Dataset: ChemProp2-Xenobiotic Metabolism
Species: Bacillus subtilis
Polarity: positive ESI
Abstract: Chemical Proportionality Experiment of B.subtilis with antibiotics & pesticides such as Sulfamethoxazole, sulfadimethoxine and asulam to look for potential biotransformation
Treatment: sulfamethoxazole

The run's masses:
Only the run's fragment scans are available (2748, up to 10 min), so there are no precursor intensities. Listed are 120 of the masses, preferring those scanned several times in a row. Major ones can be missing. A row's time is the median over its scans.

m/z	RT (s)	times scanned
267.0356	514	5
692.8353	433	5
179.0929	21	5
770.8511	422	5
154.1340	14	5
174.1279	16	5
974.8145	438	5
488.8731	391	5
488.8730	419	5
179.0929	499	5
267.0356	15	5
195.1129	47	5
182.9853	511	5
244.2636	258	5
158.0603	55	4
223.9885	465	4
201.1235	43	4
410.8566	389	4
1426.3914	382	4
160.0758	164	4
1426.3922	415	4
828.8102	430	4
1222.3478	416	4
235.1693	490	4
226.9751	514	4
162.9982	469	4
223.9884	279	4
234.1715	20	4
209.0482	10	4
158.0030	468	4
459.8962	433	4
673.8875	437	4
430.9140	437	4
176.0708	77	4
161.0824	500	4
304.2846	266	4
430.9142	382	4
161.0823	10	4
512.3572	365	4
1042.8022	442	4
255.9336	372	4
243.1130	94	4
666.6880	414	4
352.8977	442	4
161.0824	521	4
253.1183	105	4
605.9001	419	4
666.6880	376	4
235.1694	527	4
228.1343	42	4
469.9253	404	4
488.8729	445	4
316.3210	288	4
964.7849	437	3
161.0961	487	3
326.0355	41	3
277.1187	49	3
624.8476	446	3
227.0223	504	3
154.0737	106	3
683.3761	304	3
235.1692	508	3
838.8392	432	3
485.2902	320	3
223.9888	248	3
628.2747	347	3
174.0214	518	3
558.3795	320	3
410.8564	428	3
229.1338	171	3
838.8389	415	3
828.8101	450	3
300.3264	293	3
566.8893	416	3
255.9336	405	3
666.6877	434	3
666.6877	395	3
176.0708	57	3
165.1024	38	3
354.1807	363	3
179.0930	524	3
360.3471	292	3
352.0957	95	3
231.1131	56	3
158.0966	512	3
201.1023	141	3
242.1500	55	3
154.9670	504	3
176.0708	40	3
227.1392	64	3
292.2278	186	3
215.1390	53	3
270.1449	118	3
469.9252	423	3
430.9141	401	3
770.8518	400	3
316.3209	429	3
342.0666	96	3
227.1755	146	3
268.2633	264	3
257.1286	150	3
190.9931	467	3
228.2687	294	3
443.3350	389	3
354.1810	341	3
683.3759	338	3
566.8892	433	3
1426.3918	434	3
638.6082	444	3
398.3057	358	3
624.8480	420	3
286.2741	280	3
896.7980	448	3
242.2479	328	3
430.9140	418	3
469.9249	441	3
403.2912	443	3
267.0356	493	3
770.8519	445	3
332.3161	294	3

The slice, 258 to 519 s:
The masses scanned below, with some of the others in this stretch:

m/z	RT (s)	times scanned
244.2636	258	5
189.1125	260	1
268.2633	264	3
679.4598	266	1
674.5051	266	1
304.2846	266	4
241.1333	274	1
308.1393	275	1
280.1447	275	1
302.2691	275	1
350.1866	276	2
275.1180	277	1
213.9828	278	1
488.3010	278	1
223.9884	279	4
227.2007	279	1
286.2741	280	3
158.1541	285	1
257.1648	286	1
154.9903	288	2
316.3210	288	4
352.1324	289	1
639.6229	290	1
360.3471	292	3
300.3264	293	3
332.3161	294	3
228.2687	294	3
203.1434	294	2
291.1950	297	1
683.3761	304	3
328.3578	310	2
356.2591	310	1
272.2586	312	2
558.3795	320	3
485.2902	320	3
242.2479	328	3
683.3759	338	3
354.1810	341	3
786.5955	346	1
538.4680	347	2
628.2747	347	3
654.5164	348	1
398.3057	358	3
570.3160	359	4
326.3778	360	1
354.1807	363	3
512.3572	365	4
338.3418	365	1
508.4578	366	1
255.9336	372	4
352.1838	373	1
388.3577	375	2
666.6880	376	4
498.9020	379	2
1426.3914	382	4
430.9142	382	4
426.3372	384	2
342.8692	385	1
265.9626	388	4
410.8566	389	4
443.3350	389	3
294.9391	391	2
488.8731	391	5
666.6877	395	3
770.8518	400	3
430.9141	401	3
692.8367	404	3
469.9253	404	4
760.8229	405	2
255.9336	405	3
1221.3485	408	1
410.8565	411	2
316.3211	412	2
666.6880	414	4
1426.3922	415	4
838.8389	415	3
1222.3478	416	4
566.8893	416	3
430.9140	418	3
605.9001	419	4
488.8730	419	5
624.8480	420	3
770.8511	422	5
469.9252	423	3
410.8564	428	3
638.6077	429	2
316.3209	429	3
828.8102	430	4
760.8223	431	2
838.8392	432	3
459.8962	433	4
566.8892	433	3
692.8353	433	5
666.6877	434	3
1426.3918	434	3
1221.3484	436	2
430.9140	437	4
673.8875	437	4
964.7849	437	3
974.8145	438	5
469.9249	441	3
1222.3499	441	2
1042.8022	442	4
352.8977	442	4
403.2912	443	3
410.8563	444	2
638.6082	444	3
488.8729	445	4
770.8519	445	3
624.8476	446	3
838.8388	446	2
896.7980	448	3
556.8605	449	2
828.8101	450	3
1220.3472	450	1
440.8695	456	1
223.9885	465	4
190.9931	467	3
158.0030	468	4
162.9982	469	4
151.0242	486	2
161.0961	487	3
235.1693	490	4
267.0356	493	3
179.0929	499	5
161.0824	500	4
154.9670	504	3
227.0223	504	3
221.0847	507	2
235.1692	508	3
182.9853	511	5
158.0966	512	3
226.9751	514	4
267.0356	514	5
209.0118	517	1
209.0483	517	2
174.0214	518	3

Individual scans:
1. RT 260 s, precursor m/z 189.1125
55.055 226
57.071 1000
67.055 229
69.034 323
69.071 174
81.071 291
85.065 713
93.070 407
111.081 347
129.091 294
The ion is C9H17O4+. Estimated probability 0.99.
Peak formulas, by exact mass:
- 129.091 C7H13O2+
- 111.081 C7H11O+
- 93.070 C7H9+
- 85.065 C5H9O+
- 81.071 C6H9+
- 69.071 C5H9+
- 69.034 C4H5O+
- 67.055 C5H7+
- 57.071 C4H9+
- 55.055 C4H7+

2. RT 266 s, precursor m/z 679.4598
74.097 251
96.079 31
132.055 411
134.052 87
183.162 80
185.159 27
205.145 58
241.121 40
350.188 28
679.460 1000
Likely PPG (11), CC(O)COC(C)COC(C)COC(C)COC(C)COC(C)COC(C)COC(C)COC(C)COC(C)COC(C)CO (C33H68O12, [M+Na]+). This ion alone may not settle the call. Estimated probability 0.82.
Peak formulas, by exact mass:
- 679.460 precursor
- 205.145 C10H21O4+ (piece *COC(C)COC(C)COC(C)CO)

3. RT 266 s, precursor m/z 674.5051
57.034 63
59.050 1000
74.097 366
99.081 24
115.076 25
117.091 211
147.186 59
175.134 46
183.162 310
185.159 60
Elutes with scan 2, and together they fit one molecule, C33H68O12, as [M+Na]+ there and [M+NH4]+ here. The ion is then C33H72NO12+.
Peak formulas, by exact mass:
- 175.134 C9H19O3+
- 117.091 C6H13O2+
- 59.050 C3H7O+
- 57.034 C3H5O+

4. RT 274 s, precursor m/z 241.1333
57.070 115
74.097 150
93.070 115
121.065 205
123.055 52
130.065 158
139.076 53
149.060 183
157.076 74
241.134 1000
Low-mass fragments fit 157.076 C10H9N2+, 130.065 C9H8N+, 123.055 C6H7N2O+, 121.065 C8H9O+, 93.070 C7H9+.

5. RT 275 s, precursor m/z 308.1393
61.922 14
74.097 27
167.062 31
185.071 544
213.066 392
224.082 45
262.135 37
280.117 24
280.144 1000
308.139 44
[M+H-H2O]+ of C18H19N3O3; probably CC(C)CC(NC(=O)c1cc2c(cn1)[nH]c1ccccc12)C(=O)O or a near isomer. Estimated probability 0.72.
Peak formulas, by exact mass:
- 308.139 precursor
- 280.144 C17H18N3O+
- 224.082 C13H10N3O+
- 213.066 C12H9N2O2+
- 185.071 C11H9N2O+

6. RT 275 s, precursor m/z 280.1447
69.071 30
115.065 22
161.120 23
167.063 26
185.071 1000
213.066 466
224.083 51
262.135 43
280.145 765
Ion C17H18N3O+, likely [M+H]+ of C17H17N3O; structure open. Estimated probability 0.85.
Peak formulas, by exact mass:
- 280.145 precursor
- 262.135 C17H16N3+
- 224.083 C13H10N3O+
- 185.071 C11H9N2O+

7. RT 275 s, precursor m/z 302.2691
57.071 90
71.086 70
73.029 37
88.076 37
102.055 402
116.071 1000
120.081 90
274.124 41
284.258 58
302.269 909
[M+H]+ of C17H35NO3; probably CCCCCCCCCCCCCNC(C(=O)O)C(C)O or a near isomer. Estimated probability 0.80.
Peak formulas, by exact mass:
- 302.269 precursor
- 284.258 C17H34NO2+
- 120.081 C8H10N+
- 116.071 C5H10NO2+
- 102.055 C4H8NO2+
- 71.086 C5H11+
- 57.071 C4H9+

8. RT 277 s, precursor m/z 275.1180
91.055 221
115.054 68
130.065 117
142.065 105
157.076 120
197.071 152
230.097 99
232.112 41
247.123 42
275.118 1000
Ion C18H15N2O+, likely [M+H]+ of C18H14N2O; structure open. Estimated probability 0.71.
Peak formulas, by exact mass:
- 275.118 precursor
- 247.123 C17H15N2+
- 232.112 C17H14N+
- 230.097 C17H12N+
- 197.071 C12H9N2O+
- 157.076 C10H9N2+
- 142.065 C10H8N+
- 130.065 C9H8N+
- 115.054 C9H7+
- 91.055 C7H7+

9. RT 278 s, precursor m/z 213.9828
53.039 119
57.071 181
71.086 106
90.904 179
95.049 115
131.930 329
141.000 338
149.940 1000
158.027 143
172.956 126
Likely inorganic or metal-containing ion. A better scan would help confirm this. Estimated probability 0.78.

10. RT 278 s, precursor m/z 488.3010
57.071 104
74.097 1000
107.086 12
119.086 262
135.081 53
Ion formula probably C28H42NO6+. A better scan would help confirm this. Estimated probability 0.73.
Peak formulas, by exact mass:
- 135.081 C9H11O+
- 119.086 C9H11+
- 74.097 C4H12N+
- 57.071 C4H9+

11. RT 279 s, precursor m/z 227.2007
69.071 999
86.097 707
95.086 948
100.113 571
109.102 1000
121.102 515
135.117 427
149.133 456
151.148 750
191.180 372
Precursor loses 2 H2O to 191.180. Low-mass fragments fit 151.148 C11H19+, 109.102 C8H13+, 95.086 C7H11+.

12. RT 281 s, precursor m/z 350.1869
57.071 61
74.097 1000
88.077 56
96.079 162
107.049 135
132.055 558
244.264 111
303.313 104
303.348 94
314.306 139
Low-mass fragments fit 107.049 C7H7O+, 74.097 C4H12N+.

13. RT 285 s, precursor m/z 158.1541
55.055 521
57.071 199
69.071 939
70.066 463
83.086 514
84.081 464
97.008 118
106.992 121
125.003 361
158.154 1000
Ion C9H20NO+, likely [M+H]+ of C9H19NO; structure open. Estimated probability 0.76.
Peak formulas, by exact mass:
- 158.154 precursor
- 84.081 C5H10N+
- 83.086 C6H11+
- 70.066 C4H8N+
- 69.071 C5H9+
- 57.071 C4H9+
- 55.055 C4H7+

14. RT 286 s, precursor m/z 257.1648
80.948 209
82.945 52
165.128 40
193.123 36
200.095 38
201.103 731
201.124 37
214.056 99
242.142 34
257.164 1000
Precursor loses C4H8 to 201.103. Candidate ion formulas, none certain: C16H21N2O+, score 0.54. If right, neutral C16H20N2O, [M+H]+. Assuming C16H21N2O+: assigned product ions: 201.103 C12H13N2O+, 165.128 C11H17O+.

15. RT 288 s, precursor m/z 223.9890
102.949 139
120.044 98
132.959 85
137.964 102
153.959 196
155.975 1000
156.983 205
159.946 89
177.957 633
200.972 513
Likely inorganic or metal-containing ion. Estimated probability 0.80.

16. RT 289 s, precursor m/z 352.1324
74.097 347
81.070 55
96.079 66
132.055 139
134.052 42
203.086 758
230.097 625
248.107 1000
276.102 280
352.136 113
Low-mass fragments fit 81.070 C6H9+. Candidate ion formulas, none certain: C16H22N3O4S+, score 0.43; C24H18NO2+, score 0.10.

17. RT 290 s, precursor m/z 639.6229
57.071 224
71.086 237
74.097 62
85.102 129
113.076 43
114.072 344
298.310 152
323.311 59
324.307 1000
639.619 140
Low-mass fragments fit 85.102 C6H13+, 74.097 C4H12N+.

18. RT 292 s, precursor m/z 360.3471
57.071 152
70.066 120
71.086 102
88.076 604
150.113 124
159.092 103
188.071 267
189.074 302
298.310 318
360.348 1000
Ion formula probably C21H46NO3+. Estimated probability 0.59.
Peak formulas, by exact mass:
- 360.348 precursor
- 298.310 C19H40NO+
- 150.113 C6H16NO3+
- 88.076 C4H10NO+
- 71.086 C5H11+
- 70.066 C4H8N+
- 57.071 C4H9+

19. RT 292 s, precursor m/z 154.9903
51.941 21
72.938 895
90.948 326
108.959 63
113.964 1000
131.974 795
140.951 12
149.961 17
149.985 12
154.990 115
Likely inorganic or metal-containing ion. Estimated probability 0.80.

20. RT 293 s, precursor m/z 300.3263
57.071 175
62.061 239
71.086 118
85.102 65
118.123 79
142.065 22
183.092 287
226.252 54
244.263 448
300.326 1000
Ion C19H42NO+, likely [M+H]+ of C19H41NO; structure open. Estimated probability 0.86.
Peak formulas, by exact mass:
- 300.326 precursor
- 244.263 C15H34NO+
- 118.123 C6H16NO+
- 85.102 C6H13+
- 71.086 C5H11+
- 62.061 C2H8NO+
- 57.071 C4H9+

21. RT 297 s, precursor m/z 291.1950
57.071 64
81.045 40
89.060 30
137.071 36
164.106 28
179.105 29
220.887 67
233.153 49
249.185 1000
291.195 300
The ion is C18H27O3+. A better scan would help confirm this. Estimated probability 0.94.
Peak formulas, by exact mass:
- 291.195 precursor
- 249.185 C16H25O2+
- 57.071 C4H9+

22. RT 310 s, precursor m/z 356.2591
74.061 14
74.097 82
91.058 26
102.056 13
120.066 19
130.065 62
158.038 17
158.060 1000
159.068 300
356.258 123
Ion C23H34NO2+, likely [M+H]+ of C23H33NO2; structure open. Estimated probability 0.71. Likely class: Quinolines and derivatives.
Peak formulas, by exact mass:
- 356.258 precursor
- 159.068 C10H9NO+•
- 158.060 C10H8NO+
- 130.065 C9H8N+
- 74.097 C4H12N+

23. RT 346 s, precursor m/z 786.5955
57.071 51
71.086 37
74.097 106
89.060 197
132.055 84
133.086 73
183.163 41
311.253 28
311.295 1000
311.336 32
[M+NH4]+ of C40H80O13; a weak lead is CCCCCCCCCCCCCCCCCC(=O)OCCOCCOCCOCCOCCOCCOCCOCCOCCOCCOCCO or something close to it. Estimated probability 0.64.
Peak formulas, by exact mass:
- 311.295 C20H39O2+
- 133.086 C6H13O3+
- 89.060 C4H9O2+
- 57.071 C4H9+

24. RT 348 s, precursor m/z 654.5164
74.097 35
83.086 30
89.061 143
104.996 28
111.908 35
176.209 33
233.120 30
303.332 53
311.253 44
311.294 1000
[M+NH4]+ of C34H68O10; a weak lead is CCCCCCCCCCCCCCCCCC(=O)OCCOCCOCCOCCOCCOCCOCCOCCO or something close to it. Estimated probability 0.65.
Peak formulas, by exact mass:
- 311.294 C20H39O2+

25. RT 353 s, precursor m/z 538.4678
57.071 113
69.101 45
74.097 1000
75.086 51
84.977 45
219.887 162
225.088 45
Ion formula probably C29H64NO7+. A better scan would help confirm this. Estimated probability 0.79.
Peak formulas, by exact mass:
- 57.071 C4H9+

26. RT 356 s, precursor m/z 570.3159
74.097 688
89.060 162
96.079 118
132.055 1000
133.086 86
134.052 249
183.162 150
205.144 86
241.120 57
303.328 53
Low-mass fragments fit 133.086 C6H13O3+, 89.060 C4H9O2+, 74.097 C4H12N+. Candidate ion formulas, none certain: C27H50NNaO8P+, score 0.13.

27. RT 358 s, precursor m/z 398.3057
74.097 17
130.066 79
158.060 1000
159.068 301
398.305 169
Ion formula probably C26H40NO2+. Estimated probability 0.60.
Peak formulas, by exact mass:
- 398.305 precursor
- 159.068 C10H9NO+•
- 158.060 C10H8NO+
- 130.066 C9H8N+
Chance of each structure for C26H39NO2 [M+H]+:
- CCCCCCCCCCCCCCCC(=O)OCc1ccc2cccnc2c1 (in silico) 0.05
- quinolin-4-ylmethyl hexadecanoate, CCCCCCCCCCCCCCCC(=O)OCc1ccnc2ccccc12 0.05
- not listed 0.90

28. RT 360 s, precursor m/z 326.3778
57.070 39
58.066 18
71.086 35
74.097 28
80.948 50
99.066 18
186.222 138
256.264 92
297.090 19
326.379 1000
[M]+ of C22H48N; a weak lead is Didecyl-dimethylammonium, CCCCCCCCCC[N+](C)(C)CCCCCCCCCC or something close to it. Estimated probability 0.52.
Peak formulas, by exact mass:
- 326.379 precursor
- 186.222 C12H28N+
- 74.097 C4H12N+
- 71.086 C5H11+
- 58.066 C3H8N+
- 57.070 C4H9+

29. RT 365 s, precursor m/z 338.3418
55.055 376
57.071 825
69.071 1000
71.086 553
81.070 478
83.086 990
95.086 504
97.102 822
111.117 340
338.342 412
Ion C22H44NO+, likely [M+H]+ of C22H43NO; structure open. Estimated probability 0.93.
Peak formulas, by exact mass:
- 338.342 precursor
- 111.117 C8H15+
- 97.102 C7H13+
- 95.086 C7H11+
- 83.086 C6H11+
- 81.070 C6H9+
- 71.086 C5H11+
- 69.071 C5H9+
- 57.071 C4H9+
- 55.055 C4H7+

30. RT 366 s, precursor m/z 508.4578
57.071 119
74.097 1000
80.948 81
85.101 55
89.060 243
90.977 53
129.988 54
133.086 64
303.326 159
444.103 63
The ion is C28H62NO6+. A better scan would help confirm this. Estimated probability 0.95.
Peak formulas, by exact mass:
- 85.101 C6H13+
- 57.071 C4H9+

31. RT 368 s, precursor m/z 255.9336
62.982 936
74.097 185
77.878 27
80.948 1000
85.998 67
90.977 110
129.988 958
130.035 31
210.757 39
Likely inorganic or metal-containing ion. Estimated probability 0.80.

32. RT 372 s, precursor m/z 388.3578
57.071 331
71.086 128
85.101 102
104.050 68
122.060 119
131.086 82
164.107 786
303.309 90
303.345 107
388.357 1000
Ion C26H46NO+, likely [M+H]+ of C26H45NO; structure open. Estimated probability 0.72.
Peak formulas, by exact mass:
- 388.357 precursor
- 164.107 C10H14NO+
- 131.086 C10H11+
- 122.060 C7H8NO+
- 104.050 C7H6N+
- 85.101 C6H13+
- 71.086 C5H11+
- 57.071 C4H9+

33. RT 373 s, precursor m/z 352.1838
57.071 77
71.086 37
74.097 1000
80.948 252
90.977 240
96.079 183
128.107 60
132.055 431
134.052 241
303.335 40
Low-mass fragments fit 128.107 C7H14NO+, 74.097 C4H12N+.

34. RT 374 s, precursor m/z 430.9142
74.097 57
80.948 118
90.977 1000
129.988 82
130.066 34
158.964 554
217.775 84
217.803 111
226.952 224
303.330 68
Likely salt cluster ion. Estimated probability 0.84.

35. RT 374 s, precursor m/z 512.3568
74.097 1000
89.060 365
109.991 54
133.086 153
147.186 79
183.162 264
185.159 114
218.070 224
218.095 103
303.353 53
Low-mass fragments fit 133.086 C6H13O3+, 89.060 C4H9O2+.

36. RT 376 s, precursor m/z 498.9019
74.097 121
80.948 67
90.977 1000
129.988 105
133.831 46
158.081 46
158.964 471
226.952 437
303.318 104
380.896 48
Likely salt cluster ion. Estimated probability 0.96.

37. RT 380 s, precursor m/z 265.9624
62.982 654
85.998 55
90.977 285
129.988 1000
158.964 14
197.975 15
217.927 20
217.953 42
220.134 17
Likely inorganic or metal-containing ion. Estimated probability 0.80.

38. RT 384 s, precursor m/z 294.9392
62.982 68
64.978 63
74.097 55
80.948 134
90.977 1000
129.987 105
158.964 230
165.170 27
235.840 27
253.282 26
Likely salt cluster ion. Estimated probability 0.80.

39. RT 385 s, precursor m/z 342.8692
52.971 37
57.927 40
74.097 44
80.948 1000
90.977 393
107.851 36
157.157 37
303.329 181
Likely inorganic or metal-containing ion. Estimated probability 0.80.

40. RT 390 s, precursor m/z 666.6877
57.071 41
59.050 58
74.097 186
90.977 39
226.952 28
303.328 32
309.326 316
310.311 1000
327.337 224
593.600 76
Candidate ion formulas, none certain: C42H88N3O2+, score 0.50. Assuming C42H88N3O2+: peaks explained: 593.600 C38H77N2O2+, 327.337 C20H43N2O+, 310.311 C20H40NO+, 309.326 C20H41N2+, 74.097 C4H12N+, 59.050 C3H7O+, 57.071 C4H9+.

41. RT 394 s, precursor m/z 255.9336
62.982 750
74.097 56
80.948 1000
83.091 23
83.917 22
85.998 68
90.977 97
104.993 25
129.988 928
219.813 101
Likely inorganic or metal-containing ion. Estimated probability 0.80.

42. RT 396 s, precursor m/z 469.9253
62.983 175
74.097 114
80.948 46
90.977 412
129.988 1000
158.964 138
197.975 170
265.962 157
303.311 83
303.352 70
Likely inorganic or metal-containing ion. Estimated probability 0.80.

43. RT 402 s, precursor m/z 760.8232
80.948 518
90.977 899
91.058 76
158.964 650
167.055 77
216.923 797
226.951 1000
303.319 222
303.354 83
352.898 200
Likely salt cluster ion: C10H10O20ClNa12+. Estimated probability 0.74.

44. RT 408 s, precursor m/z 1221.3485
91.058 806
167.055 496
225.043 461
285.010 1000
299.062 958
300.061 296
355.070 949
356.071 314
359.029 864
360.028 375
Likely siloxane background ion. Estimated probability 0.95.

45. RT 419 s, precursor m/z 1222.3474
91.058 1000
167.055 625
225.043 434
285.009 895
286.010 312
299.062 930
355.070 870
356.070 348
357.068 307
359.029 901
Likely siloxane background ion. Estimated probability 0.95.

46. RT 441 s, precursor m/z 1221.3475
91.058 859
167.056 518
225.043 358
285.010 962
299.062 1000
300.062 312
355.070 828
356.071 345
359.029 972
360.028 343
Likely siloxane background ion. Estimated probability 0.95.

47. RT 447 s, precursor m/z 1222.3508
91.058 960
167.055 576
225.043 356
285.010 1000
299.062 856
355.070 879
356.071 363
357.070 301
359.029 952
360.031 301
Likely siloxane background ion. Estimated probability 0.95.

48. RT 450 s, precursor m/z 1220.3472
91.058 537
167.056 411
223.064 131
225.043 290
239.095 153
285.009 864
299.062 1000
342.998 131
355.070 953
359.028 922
Likely siloxane background ion. Estimated probability 0.95.

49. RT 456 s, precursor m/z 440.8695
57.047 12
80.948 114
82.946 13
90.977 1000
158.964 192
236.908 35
Likely inorganic or metal-containing ion. Estimated probability 0.80.

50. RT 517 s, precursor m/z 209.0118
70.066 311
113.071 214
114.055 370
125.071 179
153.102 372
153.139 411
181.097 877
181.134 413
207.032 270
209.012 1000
Unassigned.

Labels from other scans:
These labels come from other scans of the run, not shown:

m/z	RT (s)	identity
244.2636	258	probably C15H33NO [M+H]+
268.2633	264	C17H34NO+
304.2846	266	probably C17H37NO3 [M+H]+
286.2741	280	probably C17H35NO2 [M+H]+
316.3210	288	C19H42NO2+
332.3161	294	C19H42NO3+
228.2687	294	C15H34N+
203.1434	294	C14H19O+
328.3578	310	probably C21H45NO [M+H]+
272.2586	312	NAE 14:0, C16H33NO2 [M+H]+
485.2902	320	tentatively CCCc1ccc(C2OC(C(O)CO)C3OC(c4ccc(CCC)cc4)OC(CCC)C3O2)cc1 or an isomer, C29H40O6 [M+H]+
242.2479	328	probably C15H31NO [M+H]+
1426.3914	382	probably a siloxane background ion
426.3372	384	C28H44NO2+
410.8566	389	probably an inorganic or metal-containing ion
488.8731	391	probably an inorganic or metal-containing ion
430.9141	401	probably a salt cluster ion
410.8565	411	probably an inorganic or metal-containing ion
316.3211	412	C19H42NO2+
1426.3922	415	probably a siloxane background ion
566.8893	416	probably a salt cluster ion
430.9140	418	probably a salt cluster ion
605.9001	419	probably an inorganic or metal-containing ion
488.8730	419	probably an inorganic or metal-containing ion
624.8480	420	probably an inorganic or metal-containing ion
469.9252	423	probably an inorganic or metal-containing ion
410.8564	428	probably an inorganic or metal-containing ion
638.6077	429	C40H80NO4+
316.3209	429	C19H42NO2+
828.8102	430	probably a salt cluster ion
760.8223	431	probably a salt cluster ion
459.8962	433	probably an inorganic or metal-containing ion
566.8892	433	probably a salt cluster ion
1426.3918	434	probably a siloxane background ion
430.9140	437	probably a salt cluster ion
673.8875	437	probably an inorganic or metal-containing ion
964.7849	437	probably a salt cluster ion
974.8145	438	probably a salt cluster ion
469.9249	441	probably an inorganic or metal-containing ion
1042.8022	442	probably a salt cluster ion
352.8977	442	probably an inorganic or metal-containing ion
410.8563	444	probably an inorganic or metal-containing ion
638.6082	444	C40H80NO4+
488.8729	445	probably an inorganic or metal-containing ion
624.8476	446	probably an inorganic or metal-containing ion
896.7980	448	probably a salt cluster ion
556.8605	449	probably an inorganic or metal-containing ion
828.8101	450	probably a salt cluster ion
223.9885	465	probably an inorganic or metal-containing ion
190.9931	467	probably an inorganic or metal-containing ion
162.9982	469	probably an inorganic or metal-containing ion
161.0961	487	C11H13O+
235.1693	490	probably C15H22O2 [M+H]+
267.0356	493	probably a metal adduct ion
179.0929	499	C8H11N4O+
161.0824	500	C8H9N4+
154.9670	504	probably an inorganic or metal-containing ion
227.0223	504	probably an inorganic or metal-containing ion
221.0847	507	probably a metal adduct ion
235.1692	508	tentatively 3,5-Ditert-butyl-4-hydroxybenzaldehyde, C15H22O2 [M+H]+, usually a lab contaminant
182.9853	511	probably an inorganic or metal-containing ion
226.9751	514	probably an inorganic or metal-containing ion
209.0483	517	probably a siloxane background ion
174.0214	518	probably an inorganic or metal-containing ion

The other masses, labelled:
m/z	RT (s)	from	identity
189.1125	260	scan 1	C9H17O4+
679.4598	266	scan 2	likely PPG (11), C33H68O12 [M+Na]+, usually a lab contaminant
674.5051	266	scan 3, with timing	probably [M+NH4]+ of the molecule that gives 679.4598 (likely PPG (11)), usually a lab contaminant
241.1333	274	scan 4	unlabelled
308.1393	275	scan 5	likely CC(C)CC(NC(=O)c1cc2c(cn1)[nH]c1ccccc12)C(=O)O or an isomer, C18H19N3O3 [M+H-H2O]+
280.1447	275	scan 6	probably C17H17N3O [M+H]+
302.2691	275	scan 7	likely CCCCCCCCCCCCCNC(C(=O)O)C(C)O or an isomer, C17H35NO3 [M+H]+
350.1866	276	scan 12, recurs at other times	unlabelled (perhaps background, or a peak's tail)
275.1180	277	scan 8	probably C18H14N2O [M+H]+
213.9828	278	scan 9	probably an inorganic or metal-containing ion
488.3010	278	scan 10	tentatively C28H42NO6+
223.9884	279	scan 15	probably an inorganic or metal-containing ion
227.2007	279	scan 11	unlabelled
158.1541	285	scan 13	probably C9H19NO [M+H]+
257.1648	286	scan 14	unlabelled
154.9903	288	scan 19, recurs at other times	probably an inorganic or metal-containing ion (perhaps background, or a peak's tail)
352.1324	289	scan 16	unlabelled
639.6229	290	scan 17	unlabelled
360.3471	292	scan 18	tentatively C21H46NO3+
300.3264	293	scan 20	probably C19H41NO [M+H]+
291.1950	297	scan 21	probably C18H27O3+
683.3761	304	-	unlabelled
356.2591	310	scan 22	probably C23H33NO2 [M+H]+
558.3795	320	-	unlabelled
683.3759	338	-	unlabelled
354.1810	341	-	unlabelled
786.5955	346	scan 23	tentatively CCCCCCCCCCCCCCCCCC(=O)OCCOCCOCCOCCOCCOCCOCCOCCOCCOCCOCCO or an isomer, C40H80O13 [M+NH4]+, usually a lab contaminant
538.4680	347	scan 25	tentatively C29H64NO7+
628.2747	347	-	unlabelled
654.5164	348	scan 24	tentatively CCCCCCCCCCCCCCCCCC(=O)OCCOCCOCCOCCOCCOCCOCCOCCO or an isomer, C34H68O10 [M+NH4]+, usually a lab contaminant
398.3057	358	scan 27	tentatively C26H40NO2+
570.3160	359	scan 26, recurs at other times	unlabelled (perhaps background, or a peak's tail)
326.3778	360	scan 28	tentatively Didecyl-dimethylammonium or an isomer, C22H48N [M]+, usually a lab contaminant
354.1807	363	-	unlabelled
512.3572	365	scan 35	unlabelled
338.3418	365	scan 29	probably C22H43NO [M+H]+
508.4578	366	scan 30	probably C28H62NO6+
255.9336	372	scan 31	probably an inorganic or metal-containing ion
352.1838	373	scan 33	unlabelled
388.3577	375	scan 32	probably C26H45NO [M+H]+
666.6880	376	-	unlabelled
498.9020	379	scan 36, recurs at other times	probably a salt cluster ion (perhaps background, or a peak's tail)
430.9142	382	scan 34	probably a salt cluster ion
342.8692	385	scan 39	probably an inorganic or metal-containing ion
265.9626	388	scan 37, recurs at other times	probably an inorganic or metal-containing ion (perhaps background, or a peak's tail)
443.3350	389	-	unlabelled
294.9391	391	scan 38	probably a salt cluster ion
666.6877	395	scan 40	unlabelled
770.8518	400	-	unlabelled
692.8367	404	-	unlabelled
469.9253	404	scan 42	probably an inorganic or metal-containing ion
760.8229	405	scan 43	probably a salt cluster ion
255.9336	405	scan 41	probably an inorganic or metal-containing ion
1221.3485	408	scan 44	probably a siloxane background ion
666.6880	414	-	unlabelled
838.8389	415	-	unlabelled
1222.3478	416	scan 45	probably a siloxane background ion
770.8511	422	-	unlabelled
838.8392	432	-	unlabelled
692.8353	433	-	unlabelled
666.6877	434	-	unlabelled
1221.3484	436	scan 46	probably a siloxane background ion
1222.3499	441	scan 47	probably a siloxane background ion
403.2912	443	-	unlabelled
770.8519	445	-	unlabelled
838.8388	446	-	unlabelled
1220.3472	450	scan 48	probably a siloxane background ion
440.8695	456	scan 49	probably an inorganic or metal-containing ion
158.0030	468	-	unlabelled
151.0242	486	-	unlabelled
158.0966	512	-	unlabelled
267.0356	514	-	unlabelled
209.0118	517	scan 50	unlabelled

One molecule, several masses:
- At 266 s, 2 masses probably come from one molecule, likely PPG (11) (C33H68O12), usually a lab contaminant: 679.4598 [M+Na]+ and 674.5051 [M+NH4]+.